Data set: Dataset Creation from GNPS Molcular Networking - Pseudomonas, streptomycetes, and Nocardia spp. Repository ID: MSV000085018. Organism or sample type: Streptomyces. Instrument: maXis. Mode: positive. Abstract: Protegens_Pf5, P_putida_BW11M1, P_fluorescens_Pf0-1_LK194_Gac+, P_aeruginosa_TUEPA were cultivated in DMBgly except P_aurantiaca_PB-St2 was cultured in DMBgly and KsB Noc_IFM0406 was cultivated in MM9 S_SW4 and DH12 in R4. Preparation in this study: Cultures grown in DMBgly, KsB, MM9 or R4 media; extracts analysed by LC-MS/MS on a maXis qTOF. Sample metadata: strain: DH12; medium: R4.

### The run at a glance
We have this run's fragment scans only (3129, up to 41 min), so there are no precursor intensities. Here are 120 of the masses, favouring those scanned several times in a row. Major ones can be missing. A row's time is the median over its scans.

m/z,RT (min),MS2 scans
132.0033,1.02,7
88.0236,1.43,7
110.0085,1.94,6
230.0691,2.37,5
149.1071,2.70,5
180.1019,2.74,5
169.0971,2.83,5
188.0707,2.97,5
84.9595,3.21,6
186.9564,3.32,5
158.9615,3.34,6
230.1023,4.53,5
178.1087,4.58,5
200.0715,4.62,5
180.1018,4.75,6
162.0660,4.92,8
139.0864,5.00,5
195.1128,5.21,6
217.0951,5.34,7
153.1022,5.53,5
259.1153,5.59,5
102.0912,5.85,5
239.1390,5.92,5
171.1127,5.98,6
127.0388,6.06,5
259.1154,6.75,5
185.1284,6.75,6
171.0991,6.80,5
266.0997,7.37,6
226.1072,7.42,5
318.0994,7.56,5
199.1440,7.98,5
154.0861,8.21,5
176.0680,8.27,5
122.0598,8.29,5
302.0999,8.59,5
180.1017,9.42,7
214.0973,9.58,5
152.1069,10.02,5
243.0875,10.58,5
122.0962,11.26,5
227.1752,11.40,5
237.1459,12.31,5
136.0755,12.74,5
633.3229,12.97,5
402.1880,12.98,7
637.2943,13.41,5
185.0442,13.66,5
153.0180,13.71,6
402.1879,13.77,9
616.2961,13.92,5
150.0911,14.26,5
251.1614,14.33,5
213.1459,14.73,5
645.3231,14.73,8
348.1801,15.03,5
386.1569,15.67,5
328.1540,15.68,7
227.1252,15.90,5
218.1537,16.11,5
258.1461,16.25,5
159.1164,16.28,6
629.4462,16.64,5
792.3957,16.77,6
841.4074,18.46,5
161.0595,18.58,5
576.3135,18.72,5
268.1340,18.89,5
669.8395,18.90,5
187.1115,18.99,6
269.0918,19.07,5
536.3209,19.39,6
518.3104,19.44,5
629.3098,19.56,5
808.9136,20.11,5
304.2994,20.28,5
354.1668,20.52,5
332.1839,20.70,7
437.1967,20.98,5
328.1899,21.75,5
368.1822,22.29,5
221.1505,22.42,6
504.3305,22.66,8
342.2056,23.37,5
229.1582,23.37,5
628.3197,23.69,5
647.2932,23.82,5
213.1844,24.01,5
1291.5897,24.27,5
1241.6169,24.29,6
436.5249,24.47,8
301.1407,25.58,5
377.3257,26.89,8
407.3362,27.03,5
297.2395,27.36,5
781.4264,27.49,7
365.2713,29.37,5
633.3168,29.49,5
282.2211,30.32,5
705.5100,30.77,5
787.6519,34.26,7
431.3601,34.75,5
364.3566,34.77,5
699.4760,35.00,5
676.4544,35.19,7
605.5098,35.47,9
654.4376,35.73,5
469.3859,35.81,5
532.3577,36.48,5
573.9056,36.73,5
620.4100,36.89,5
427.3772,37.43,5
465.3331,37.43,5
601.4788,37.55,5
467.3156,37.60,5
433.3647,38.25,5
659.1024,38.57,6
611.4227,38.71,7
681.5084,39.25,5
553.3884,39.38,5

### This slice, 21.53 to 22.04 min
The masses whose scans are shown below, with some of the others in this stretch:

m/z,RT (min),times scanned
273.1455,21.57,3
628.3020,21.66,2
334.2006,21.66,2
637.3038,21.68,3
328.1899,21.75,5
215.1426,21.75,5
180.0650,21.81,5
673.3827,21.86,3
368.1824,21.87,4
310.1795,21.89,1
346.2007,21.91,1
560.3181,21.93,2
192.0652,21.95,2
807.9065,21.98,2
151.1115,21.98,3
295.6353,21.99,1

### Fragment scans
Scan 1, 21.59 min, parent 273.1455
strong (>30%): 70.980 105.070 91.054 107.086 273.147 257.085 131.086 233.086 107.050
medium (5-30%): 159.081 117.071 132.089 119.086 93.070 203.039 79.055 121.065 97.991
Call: Ion formula probably C15H22NaO3+.

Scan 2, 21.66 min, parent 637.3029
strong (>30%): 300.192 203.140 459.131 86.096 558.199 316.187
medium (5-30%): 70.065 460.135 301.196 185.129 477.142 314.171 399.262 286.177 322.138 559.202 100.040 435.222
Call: By mass alone: 100.040 C4H6NO2+, 86.096 C5H12N+, 70.065 C4H8N+. Possible markers: 86.096 (leucine or isoleucine immonium), 70.065 (proline immonium).

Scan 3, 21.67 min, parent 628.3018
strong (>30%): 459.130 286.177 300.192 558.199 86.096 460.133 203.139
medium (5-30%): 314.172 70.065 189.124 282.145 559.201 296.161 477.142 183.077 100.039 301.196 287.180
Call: By mass alone: 100.039 C4H6NO2+, 86.096 C5H12N+, 70.065 C4H8N+. Possible markers: 86.096 (leucine or isoleucine immonium), 70.065 (proline immonium).

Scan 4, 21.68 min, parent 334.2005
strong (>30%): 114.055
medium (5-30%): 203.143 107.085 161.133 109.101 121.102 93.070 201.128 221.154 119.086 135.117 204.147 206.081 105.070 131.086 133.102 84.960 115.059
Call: C19H28NO4+; most likely C19H27NO4 as [M+H]+. No structure assigned.
Peak formulas, by exact mass: 93.070 C7H9+; 105.070 C8H9+; 107.085 C8H11+; 109.101 C8H13+; 114.055 C5H8NO2+; 119.086 C9H11+; 121.102 C9H13+; 131.086 C10H11+; 133.102 C10H13+; 135.117 C10H15+ (C9H13NO4 lost); 161.133 C12H17+ (C7H11NO4 lost); 201.128 C14H17O+ (C5H11NO3 lost); 203.143 C14H19O+ (C5H9NO3 lost); 206.081 C11H12NO3+ (C8H16O lost); 221.154 C14H21O2+ (C5H7NO2 lost)

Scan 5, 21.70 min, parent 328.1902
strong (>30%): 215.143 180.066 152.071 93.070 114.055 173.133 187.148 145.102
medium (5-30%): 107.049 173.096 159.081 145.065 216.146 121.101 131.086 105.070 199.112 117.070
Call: Ion formula C20H26NO3+; adduct and structure open.
Peak formulas, by exact mass: 93.070 C7H9+; 105.070 C8H9+; 107.049 C7H7O+; 114.055 C5H8NO2+; 117.070 C9H9+; 121.101 C9H13+; 131.086 C10H11+ (C10H15NO3 lost); 145.065 C10H9O+ (C10H17NO2 lost); 145.102 C11H13+ (C9H13NO3 lost); 152.071 C8H10NO2+ (C12H16O lost); 159.081 C11H11O+ (C9H15NO2 lost); 173.096 C12H13O+ (C8H13NO2 lost); 173.133 C13H17+ (C7H9NO3 lost); 180.066 C9H10NO3+ (C11H16 lost); 187.148 C14H19+ (C6H7NO3 lost); 199.112 C14H15O+ (C6H11NO2 lost); 215.143 C15H19O+ (C5H7NO2 lost)

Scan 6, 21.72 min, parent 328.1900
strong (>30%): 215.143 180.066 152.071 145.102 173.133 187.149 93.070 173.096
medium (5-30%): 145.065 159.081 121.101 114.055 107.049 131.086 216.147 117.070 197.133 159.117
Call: Ion formula C20H26NO3+; adduct and structure open.
Peak formulas, by exact mass: 93.070 C7H9+; 107.049 C7H7O+; 114.055 C5H8NO2+; 117.070 C9H9+; 121.101 C9H13+; 131.086 C10H11+ (C10H15NO3 lost); 145.065 C10H9O+ (C10H17NO2 lost); 145.102 C11H13+ (C9H13NO3 lost); 152.071 C8H10NO2+ (C12H16O lost); 159.081 C11H11O+ (C9H15NO2 lost); 159.117 C12H15+ (C8H11NO3 lost); 173.096 C12H13O+ (C8H13NO2 lost); 173.133 C13H17+ (C7H9NO3 lost); 180.066 C9H10NO3+ (C11H16 lost); 187.149 C14H19+ (C6H7NO3 lost); 197.133 C15H17+ (C5H9NO3 lost); 215.143 C15H19O+ (C5H7NO2 lost)

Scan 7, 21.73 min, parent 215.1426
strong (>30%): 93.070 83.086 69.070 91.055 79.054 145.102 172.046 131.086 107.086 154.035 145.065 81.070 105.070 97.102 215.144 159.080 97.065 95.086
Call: Ion formula C15H19O+; adduct and structure open.
Peak formulas, by exact mass: 69.070 C5H9+ (C10H10O lost); 79.054 C6H7+ (C9H12O lost); 81.070 C6H9+ (C9H10O lost); 83.086 C6H11+ (C9H8O lost); 91.055 C7H7+ (C8H12O lost); 93.070 C7H9+ (C8H10O lost); 95.086 C7H11+ (C8H8O lost); 97.065 C6H9O+ (C9H10 lost); 97.102 C7H13+ (C8H6O lost); 105.070 C8H9+ (C7H10O lost); 107.086 C8H11+ (C7H8O lost); 131.086 C10H11+ (C5H8O lost); 145.065 C10H9O+ (C5H10 lost); 145.102 C11H13+ (C4H6O lost); 159.080 C11H11O+ (C4H8 lost); 215.144 precursor

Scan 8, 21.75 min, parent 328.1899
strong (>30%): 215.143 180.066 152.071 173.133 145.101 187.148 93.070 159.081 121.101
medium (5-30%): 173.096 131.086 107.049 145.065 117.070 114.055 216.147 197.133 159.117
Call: Ion formula C20H26NO3+; adduct and structure open.
Peak formulas, by exact mass: 93.070 C7H9+; 107.049 C7H7O+; 114.055 C5H8NO2+; 117.070 C9H9+; 121.101 C9H13+; 131.086 C10H11+ (C10H15NO3 lost); 145.065 C10H9O+ (C10H17NO2 lost); 145.101 C11H13+ (C9H13NO3 lost); 152.071 C8H10NO2+ (C12H16O lost); 159.081 C11H11O+ (C9H15NO2 lost); 159.117 C12H15+ (C8H11NO3 lost); 173.096 C12H13O+ (C8H13NO2 lost); 173.133 C13H17+ (C7H9NO3 lost); 180.066 C9H10NO3+ (C11H16 lost); 187.148 C14H19+ (C6H7NO3 lost); 197.133 C15H17+ (C5H9NO3 lost); 215.143 C15H19O+ (C5H7NO2 lost)

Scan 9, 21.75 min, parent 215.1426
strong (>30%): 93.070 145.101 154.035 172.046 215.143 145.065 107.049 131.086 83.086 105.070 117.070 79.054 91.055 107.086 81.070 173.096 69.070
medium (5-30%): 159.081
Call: Ion formula C15H19O+; adduct and structure open.
Peak formulas, by exact mass: 69.070 C5H9+ (C10H10O lost); 79.054 C6H7+ (C9H12O lost); 81.070 C6H9+ (C9H10O lost); 83.086 C6H11+ (C9H8O lost); 91.055 C7H7+ (C8H12O lost); 93.070 C7H9+ (C8H10O lost); 105.070 C8H9+ (C7H10O lost); 107.049 C7H7O+ (C8H12 lost); 107.086 C8H11+ (C7H8O lost); 117.070 C9H9+ (C6H10O lost); 131.086 C10H11+ (C5H8O lost); 145.065 C10H9O+ (C5H10 lost); 145.101 C11H13+ (C4H6O lost); 159.081 C11H11O+ (C4H8 lost); 173.096 C12H13O+ (C3H6 lost); 215.143 precursor

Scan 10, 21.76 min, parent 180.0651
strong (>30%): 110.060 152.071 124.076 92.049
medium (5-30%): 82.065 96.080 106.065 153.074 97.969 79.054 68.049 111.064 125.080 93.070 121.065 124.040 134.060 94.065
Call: Ion formula C9H10NO3+; adduct and structure open.
Peak formulas, by exact mass: 68.049 C4H6N+ (C5H4O3 lost); 79.054 C6H7+ (C3H3NO3 lost); 82.065 C5H8N+ (C4H2O3 lost); 92.049 C6H6N+ (C3H4O3 lost); 93.070 C7H9+ (C2HNO3 lost); 94.065 C6H8N+ (C3H2O3 lost); 96.080 C6H10N+ (C3O3 lost); 106.065 C7H8N+ (C2H2O3 lost); 110.060 C6H8NO+ (C3H2O2 lost); 121.065 C8H9O+ (CHNO2 lost); 124.040 C6H6NO2+ (C3H4O lost); 124.076 C7H10NO+ (C2O2 lost); 134.060 C8H8NO+ (CH2O2 lost); 152.071 C8H10NO2+ (CO lost)

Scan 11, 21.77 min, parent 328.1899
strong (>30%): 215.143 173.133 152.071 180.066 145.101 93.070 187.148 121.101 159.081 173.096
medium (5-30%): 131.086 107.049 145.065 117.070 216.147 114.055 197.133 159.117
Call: Ion formula C20H26NO3+; adduct and structure open.
Peak formulas, by exact mass: 93.070 C7H9+; 107.049 C7H7O+; 114.055 C5H8NO2+; 117.070 C9H9+; 121.101 C9H13+; 131.086 C10H11+ (C10H15NO3 lost); 145.065 C10H9O+ (C10H17NO2 lost); 145.101 C11H13+ (C9H13NO3 lost); 152.071 C8H10NO2+ (C12H16O lost); 159.081 C11H11O+ (C9H15NO2 lost); 159.117 C12H15+ (C8H11NO3 lost); 173.096 C12H13O+ (C8H13NO2 lost); 173.133 C13H17+ (C7H9NO3 lost); 180.066 C9H10NO3+ (C11H16 lost); 187.148 C14H19+ (C6H7NO3 lost); 197.133 C15H17+ (C5H9NO3 lost); 215.143 C15H19O+ (C5H7NO2 lost)

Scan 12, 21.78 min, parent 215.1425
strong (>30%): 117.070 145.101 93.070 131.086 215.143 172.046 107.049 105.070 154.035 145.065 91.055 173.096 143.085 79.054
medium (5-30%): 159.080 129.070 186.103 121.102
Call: Ion formula C15H19O+; adduct and structure open.
Peak formulas, by exact mass: 79.054 C6H7+ (C9H12O lost); 91.055 C7H7+ (C8H12O lost); 93.070 C7H9+ (C8H10O lost); 105.070 C8H9+ (C7H10O lost); 107.049 C7H7O+ (C8H12 lost); 117.070 C9H9+ (C6H10O lost); 121.102 C9H13+ (C6H6O lost); 129.070 C10H9+ (C5H10O lost); 131.086 C10H11+ (C5H8O lost); 143.085 C11H11+ (C4H8O lost); 145.065 C10H9O+ (C5H10 lost); 145.101 C11H13+ (C4H6O lost); 159.080 C11H11O+ (C4H8 lost); 173.096 C12H13O+ (C3H6 lost); 215.143 precursor

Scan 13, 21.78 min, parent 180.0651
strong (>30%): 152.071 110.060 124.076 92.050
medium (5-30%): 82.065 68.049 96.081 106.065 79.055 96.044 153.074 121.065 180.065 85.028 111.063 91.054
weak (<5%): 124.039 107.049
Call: Ion formula C9H10NO3+; adduct and structure open.
Peak formulas, by exact mass: 68.049 C4H6N+ (C5H4O3 lost); 79.055 C6H7+ (C3H3NO3 lost); 82.065 C5H8N+ (C4H2O3 lost); 85.028 C4H5O2+ (C5H5NO lost); 91.054 C7H7+ (C2H3NO3 lost); 92.050 C6H6N+ (C3H4O3 lost); 96.044 C5H6NO+ (C4H4O2 lost); 96.081 C6H10N+ (C3O3 lost); 106.065 C7H8N+ (C2H2O3 lost); 107.049 C7H7O+ (C2H3NO2 lost); 110.060 C6H8NO+ (C3H2O2 lost); 121.065 C8H9O+ (CHNO2 lost); 124.039 C6H6NO2+ (C3H4O lost); 124.076 C7H10NO+ (C2O2 lost); 152.071 C8H10NO2+ (CO lost); 180.065 precursor

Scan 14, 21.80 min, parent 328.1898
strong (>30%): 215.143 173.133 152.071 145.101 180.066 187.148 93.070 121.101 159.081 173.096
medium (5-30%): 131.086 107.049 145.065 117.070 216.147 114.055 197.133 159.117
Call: Ion formula C20H26NO3+; adduct and structure open.
Peak formulas, by exact mass: 93.070 C7H9+; 107.049 C7H7O+; 114.055 C5H8NO2+; 117.070 C9H9+; 121.101 C9H13+; 131.086 C10H11+ (C10H15NO3 lost); 145.065 C10H9O+ (C10H17NO2 lost); 145.101 C11H13+ (C9H13NO3 lost); 152.071 C8H10NO2+ (C12H16O lost); 159.081 C11H11O+ (C9H15NO2 lost); 159.117 C12H15+ (C8H11NO3 lost); 173.096 C12H13O+ (C8H13NO2 lost); 173.133 C13H17+ (C7H9NO3 lost); 180.066 C9H10NO3+ (C11H16 lost); 187.148 C14H19+ (C6H7NO3 lost); 197.133 C15H17+ (C5H9NO3 lost); 215.143 C15H19O+ (C5H7NO2 lost)

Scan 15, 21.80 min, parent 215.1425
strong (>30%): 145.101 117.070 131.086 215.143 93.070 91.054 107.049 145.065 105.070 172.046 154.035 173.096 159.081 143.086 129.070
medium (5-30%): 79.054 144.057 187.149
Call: Ion formula C15H19O+; adduct and structure open.
Peak formulas, by exact mass: 79.054 C6H7+ (C9H12O lost); 91.054 C7H7+ (C8H12O lost); 93.070 C7H9+ (C8H10O lost); 105.070 C8H9+ (C7H10O lost); 107.049 C7H7O+ (C8H12 lost); 117.070 C9H9+ (C6H10O lost); 129.070 C10H9+ (C5H10O lost); 131.086 C10H11+ (C5H8O lost); 143.086 C11H11+ (C4H8O lost); 144.057 C10H8O+•; 145.065 C10H9O+ (C5H10 lost); 145.101 C11H13+ (C4H6O lost); 159.081 C11H11O+ (C4H8 lost); 173.096 C12H13O+ (C3H6 lost); 187.149 C14H19+ (CO lost); 215.143 precursor

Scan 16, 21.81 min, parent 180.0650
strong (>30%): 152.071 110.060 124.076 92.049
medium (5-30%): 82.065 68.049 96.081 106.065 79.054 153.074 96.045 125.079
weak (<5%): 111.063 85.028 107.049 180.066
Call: Ion formula C9H10NO3+; adduct and structure open.
Peak formulas, by exact mass: 68.049 C4H6N+ (C5H4O3 lost); 79.054 C6H7+ (C3H3NO3 lost); 82.065 C5H8N+ (C4H2O3 lost); 85.028 C4H5O2+ (C5H5NO lost); 92.049 C6H6N+ (C3H4O3 lost); 96.045 C5H6NO+ (C4H4O2 lost); 96.081 C6H10N+ (C3O3 lost); 106.065 C7H8N+ (C2H2O3 lost); 107.049 C7H7O+ (C2H3NO2 lost); 110.060 C6H8NO+ (C3H2O2 lost); 124.076 C7H10NO+ (C2O2 lost); 152.071 C8H10NO2+ (CO lost); 180.066 precursor

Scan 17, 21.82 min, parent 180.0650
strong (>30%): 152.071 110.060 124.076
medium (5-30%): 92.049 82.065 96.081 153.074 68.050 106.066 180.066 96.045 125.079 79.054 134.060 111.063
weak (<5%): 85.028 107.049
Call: Ion formula C9H10NO3+; adduct and structure open.
Peak formulas, by exact mass: 68.050 C4H6N+ (C5H4O3 lost); 79.054 C6H7+ (C3H3NO3 lost); 82.065 C5H8N+ (C4H2O3 lost); 85.028 C4H5O2+ (C5H5NO lost); 92.049 C6H6N+ (C3H4O3 lost); 96.045 C5H6NO+ (C4H4O2 lost); 96.081 C6H10N+ (C3O3 lost); 106.066 C7H8N+ (C2H2O3 lost); 107.049 C7H7O+ (C2H3NO2 lost); 110.060 C6H8NO+ (C3H2O2 lost); 124.076 C7H10NO+ (C2O2 lost); 134.060 C8H8NO+ (CH2O2 lost); 152.071 C8H10NO2+ (CO lost); 180.066 precursor

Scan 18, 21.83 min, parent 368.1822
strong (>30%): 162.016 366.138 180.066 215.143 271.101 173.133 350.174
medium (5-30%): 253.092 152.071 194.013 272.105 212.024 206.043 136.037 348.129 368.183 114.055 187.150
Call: C20H27NNaO4+; most likely C20H27NO4 as [M+Na]+. No structure assigned.
Peak formulas, by exact mass: 114.055 C5H8NO2+; 136.037 C5H7NNaO2+; 152.071 C8H10NO2+; 162.016 C6H5NNaO3+; 173.133 C13H17+ (C7H10NNaO4 lost); 180.066 C9H10NO3+ (C11H17NaO lost); 206.043 C8H9NNaO4+ (C12H18 lost); 215.143 C15H19O+ (C5H8NNaO3 lost); 350.174 C20H25NNaO3+ (H2O lost); 368.183 precursor

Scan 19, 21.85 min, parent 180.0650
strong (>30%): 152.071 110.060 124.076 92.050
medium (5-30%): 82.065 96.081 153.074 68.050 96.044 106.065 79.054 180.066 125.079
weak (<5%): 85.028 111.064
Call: Ion formula C9H10NO3+; adduct and structure open.
Peak formulas, by exact mass: 68.050 C4H6N+ (C5H4O3 lost); 79.054 C6H7+ (C3H3NO3 lost); 82.065 C5H8N+ (C4H2O3 lost); 85.028 C4H5O2+ (C5H5NO lost); 92.050 C6H6N+ (C3H4O3 lost); 96.044 C5H6NO+ (C4H4O2 lost); 96.081 C6H10N+ (C3O3 lost); 106.065 C7H8N+ (C2H2O3 lost); 110.060 C6H8NO+ (C3H2O2 lost); 124.076 C7H10NO+ (C2O2 lost); 152.071 C8H10NO2+ (CO lost); 180.066 precursor

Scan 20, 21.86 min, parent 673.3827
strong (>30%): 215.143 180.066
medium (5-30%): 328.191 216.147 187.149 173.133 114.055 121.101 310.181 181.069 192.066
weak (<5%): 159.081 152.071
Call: By mass alone: 173.133 C13H17+, 121.101 C9H13+, 114.055 C5H8NO2+.

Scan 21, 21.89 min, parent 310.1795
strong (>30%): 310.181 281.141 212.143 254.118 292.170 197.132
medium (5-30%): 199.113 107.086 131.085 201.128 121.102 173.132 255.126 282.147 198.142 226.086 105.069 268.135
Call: Ion formula C20H24NO2+; adduct and structure open.
Peak formulas, by exact mass: 107.086 C8H11+; 121.102 C9H13+ (C11H11NO2 lost); 131.085 C10H11+ (C10H13NO2 lost); 173.132 C13H17+ (C7H7NO2 lost); 197.132 C15H17+ (C5H7NO2 lost); 199.113 C14H15O+ (C6H9NO lost); 201.128 C14H17O+ (C6H7NO lost); 212.143 C15H18N+ (C5H6O2 lost); 226.086 C14H12NO2+ (C6H12 lost); 254.118 C16H16NO2+ (C4H8 lost); 255.126 C16H17NO2+•; 268.135 C17H18NO2+ (C3H6 lost); 281.141 C18H19NO2+•; 292.170 C20H22NO+ (H2O lost); 310.181 precursor

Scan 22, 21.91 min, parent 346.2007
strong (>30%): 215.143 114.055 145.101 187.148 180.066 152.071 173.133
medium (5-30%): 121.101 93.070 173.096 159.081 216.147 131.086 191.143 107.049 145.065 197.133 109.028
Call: Comes out with scan 18, and together they fit one molecule, C20H27NO4, as [M+Na]+ there and [M+H]+ here. The ion is then C20H28NO4+.
Peak formulas, by exact mass: 93.070 C7H9+; 107.049 C7H7O+; 109.028 C6H5O2+; 114.055 C5H8NO2+; 121.101 C9H13+; 131.086 C10H11+; 145.065 C10H9O+; 145.101 C11H13+; 152.071 C8H10NO2+ (C12H18O2 lost); 159.081 C11H11O+ (C9H17NO3 lost); 173.096 C12H13O+ (C8H15NO3 lost); 173.133 C13H17+ (C7H11NO4 lost); 180.066 C9H10NO3+ (C11H18O lost); 187.148 C14H19+ (C6H9NO4 lost); 191.143 C13H19O+ (C7H9NO3 lost); 197.133 C15H17+ (C5H11NO4 lost); 215.143 C15H19O+ (C5H9NO3 lost)

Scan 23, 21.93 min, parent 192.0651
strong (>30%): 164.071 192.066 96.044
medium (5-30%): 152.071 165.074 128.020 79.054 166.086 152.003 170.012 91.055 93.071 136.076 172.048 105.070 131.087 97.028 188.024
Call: Ion formula probably C10H10NO3+.
Peak formulas, by exact mass: 79.054 C6H7+ (C4H3NO3 lost); 91.055 C7H7+ (C3H3NO3 lost); 93.071 C7H9+ (C3HNO3 lost); 96.044 C5H6NO+ (C5H4O2 lost); 97.028 C5H5O2+ (C5H5NO lost); 105.070 C8H9+ (C2HNO3 lost); 136.076 C8H10NO+ (C2O2 lost); 164.071 C9H10NO2+ (CO lost); 192.066 precursor

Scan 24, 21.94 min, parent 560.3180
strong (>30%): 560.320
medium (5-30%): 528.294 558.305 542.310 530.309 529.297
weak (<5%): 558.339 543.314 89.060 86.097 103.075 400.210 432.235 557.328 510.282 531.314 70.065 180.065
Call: C29H47NNaO8+; most likely C29H47NO8 as [M+Na]+. No structure assigned.
Peak formulas, by exact mass: 70.065 C4H8N+; 86.097 C5H12N+; 103.075 C5H11O2+; 400.210 C21H31NNaO5+ (C8H16O3 lost); 432.235 C22H35NNaO6+ (C7H12O2 lost); 528.294 C28H43NNaO7+ (CH4O lost); 530.309 C28H45NNaO7+ (CH2O lost); 542.310 C29H45NNaO7+ (H2O lost); 560.320 precursor

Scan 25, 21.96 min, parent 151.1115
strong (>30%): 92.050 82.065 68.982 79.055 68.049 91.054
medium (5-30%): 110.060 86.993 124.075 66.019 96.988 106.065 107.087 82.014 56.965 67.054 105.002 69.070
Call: Ion formula C10H15O+; adduct and structure open. Much of the strong signal is not assigned to this ion.

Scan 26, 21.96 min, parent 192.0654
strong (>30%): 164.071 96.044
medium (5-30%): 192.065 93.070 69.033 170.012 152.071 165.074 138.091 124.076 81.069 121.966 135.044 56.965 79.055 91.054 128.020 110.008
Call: Ion formula C10H10NO3+; adduct and structure open.
Peak formulas, by exact mass: 69.033 C4H5O+ (C6H5NO2 lost); 79.055 C6H7+ (C4H3NO3 lost); 91.054 C7H7+ (C3H3NO3 lost); 93.070 C7H9+ (C3HNO3 lost); 96.044 C5H6NO+ (C5H4O2 lost); 135.044 C8H7O2+ (C2H3NO lost); 164.071 C9H10NO2+ (CO lost); 192.065 precursor

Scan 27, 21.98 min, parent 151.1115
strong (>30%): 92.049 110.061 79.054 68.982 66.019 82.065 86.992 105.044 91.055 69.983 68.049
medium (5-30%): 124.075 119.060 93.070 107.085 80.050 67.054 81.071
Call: Ion formula C10H15O+; adduct and structure open. Much of the strong signal is not assigned to this ion.

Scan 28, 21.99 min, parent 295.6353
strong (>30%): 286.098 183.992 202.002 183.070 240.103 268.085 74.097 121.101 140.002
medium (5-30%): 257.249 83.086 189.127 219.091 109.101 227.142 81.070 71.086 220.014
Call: By mass alone: 83.086 C6H11+, 81.070 C6H9+, 74.097 C4H12N+, 71.086 C5H11+.

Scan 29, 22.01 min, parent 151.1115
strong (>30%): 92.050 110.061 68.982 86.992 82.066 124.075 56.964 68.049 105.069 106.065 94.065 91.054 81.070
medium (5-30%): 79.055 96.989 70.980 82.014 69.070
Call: Precursor loses C2H6O to 105.069. By mass alone: 106.065 C7H8N+, 105.069 C8H9+, 94.065 C6H8N+, 91.054 C7H7+, 82.066 C5H8N+, 81.070 C6H9+, 79.055 C6H7+, 69.070 C5H9+. Possible markers: 91.054 (benzyl or tropylium).

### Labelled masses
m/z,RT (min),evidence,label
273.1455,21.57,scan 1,tentatively C15H22NaO3+
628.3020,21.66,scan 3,unassigned
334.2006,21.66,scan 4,probably C19H27NO4 [M+H]+
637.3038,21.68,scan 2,unassigned
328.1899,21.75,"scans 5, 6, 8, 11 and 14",C20H26NO3+
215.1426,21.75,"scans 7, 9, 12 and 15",C15H19O+
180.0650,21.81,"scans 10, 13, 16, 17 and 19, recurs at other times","C9H10NO3+ (perhaps background, or a peak's tail)"
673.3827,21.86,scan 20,unassigned
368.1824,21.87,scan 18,probably C20H27NO4 [M+Na]+
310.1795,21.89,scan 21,C20H24NO2+
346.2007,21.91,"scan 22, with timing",probably [M+H]+ of the molecule that gives 368.1824 (C20H27NO4)
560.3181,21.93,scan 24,probably C29H47NO8 [M+Na]+
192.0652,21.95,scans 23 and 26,tentatively C10H10NO3+
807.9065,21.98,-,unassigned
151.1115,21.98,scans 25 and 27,probably C10H15O+ (the spectrum may be mixed)
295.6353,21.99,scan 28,unassigned

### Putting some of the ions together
- At 21.87 min, 2 masses probably come from one molecule, C20H27NO4: 368.1824 [M+Na]+ and 346.2007 [M+H]+.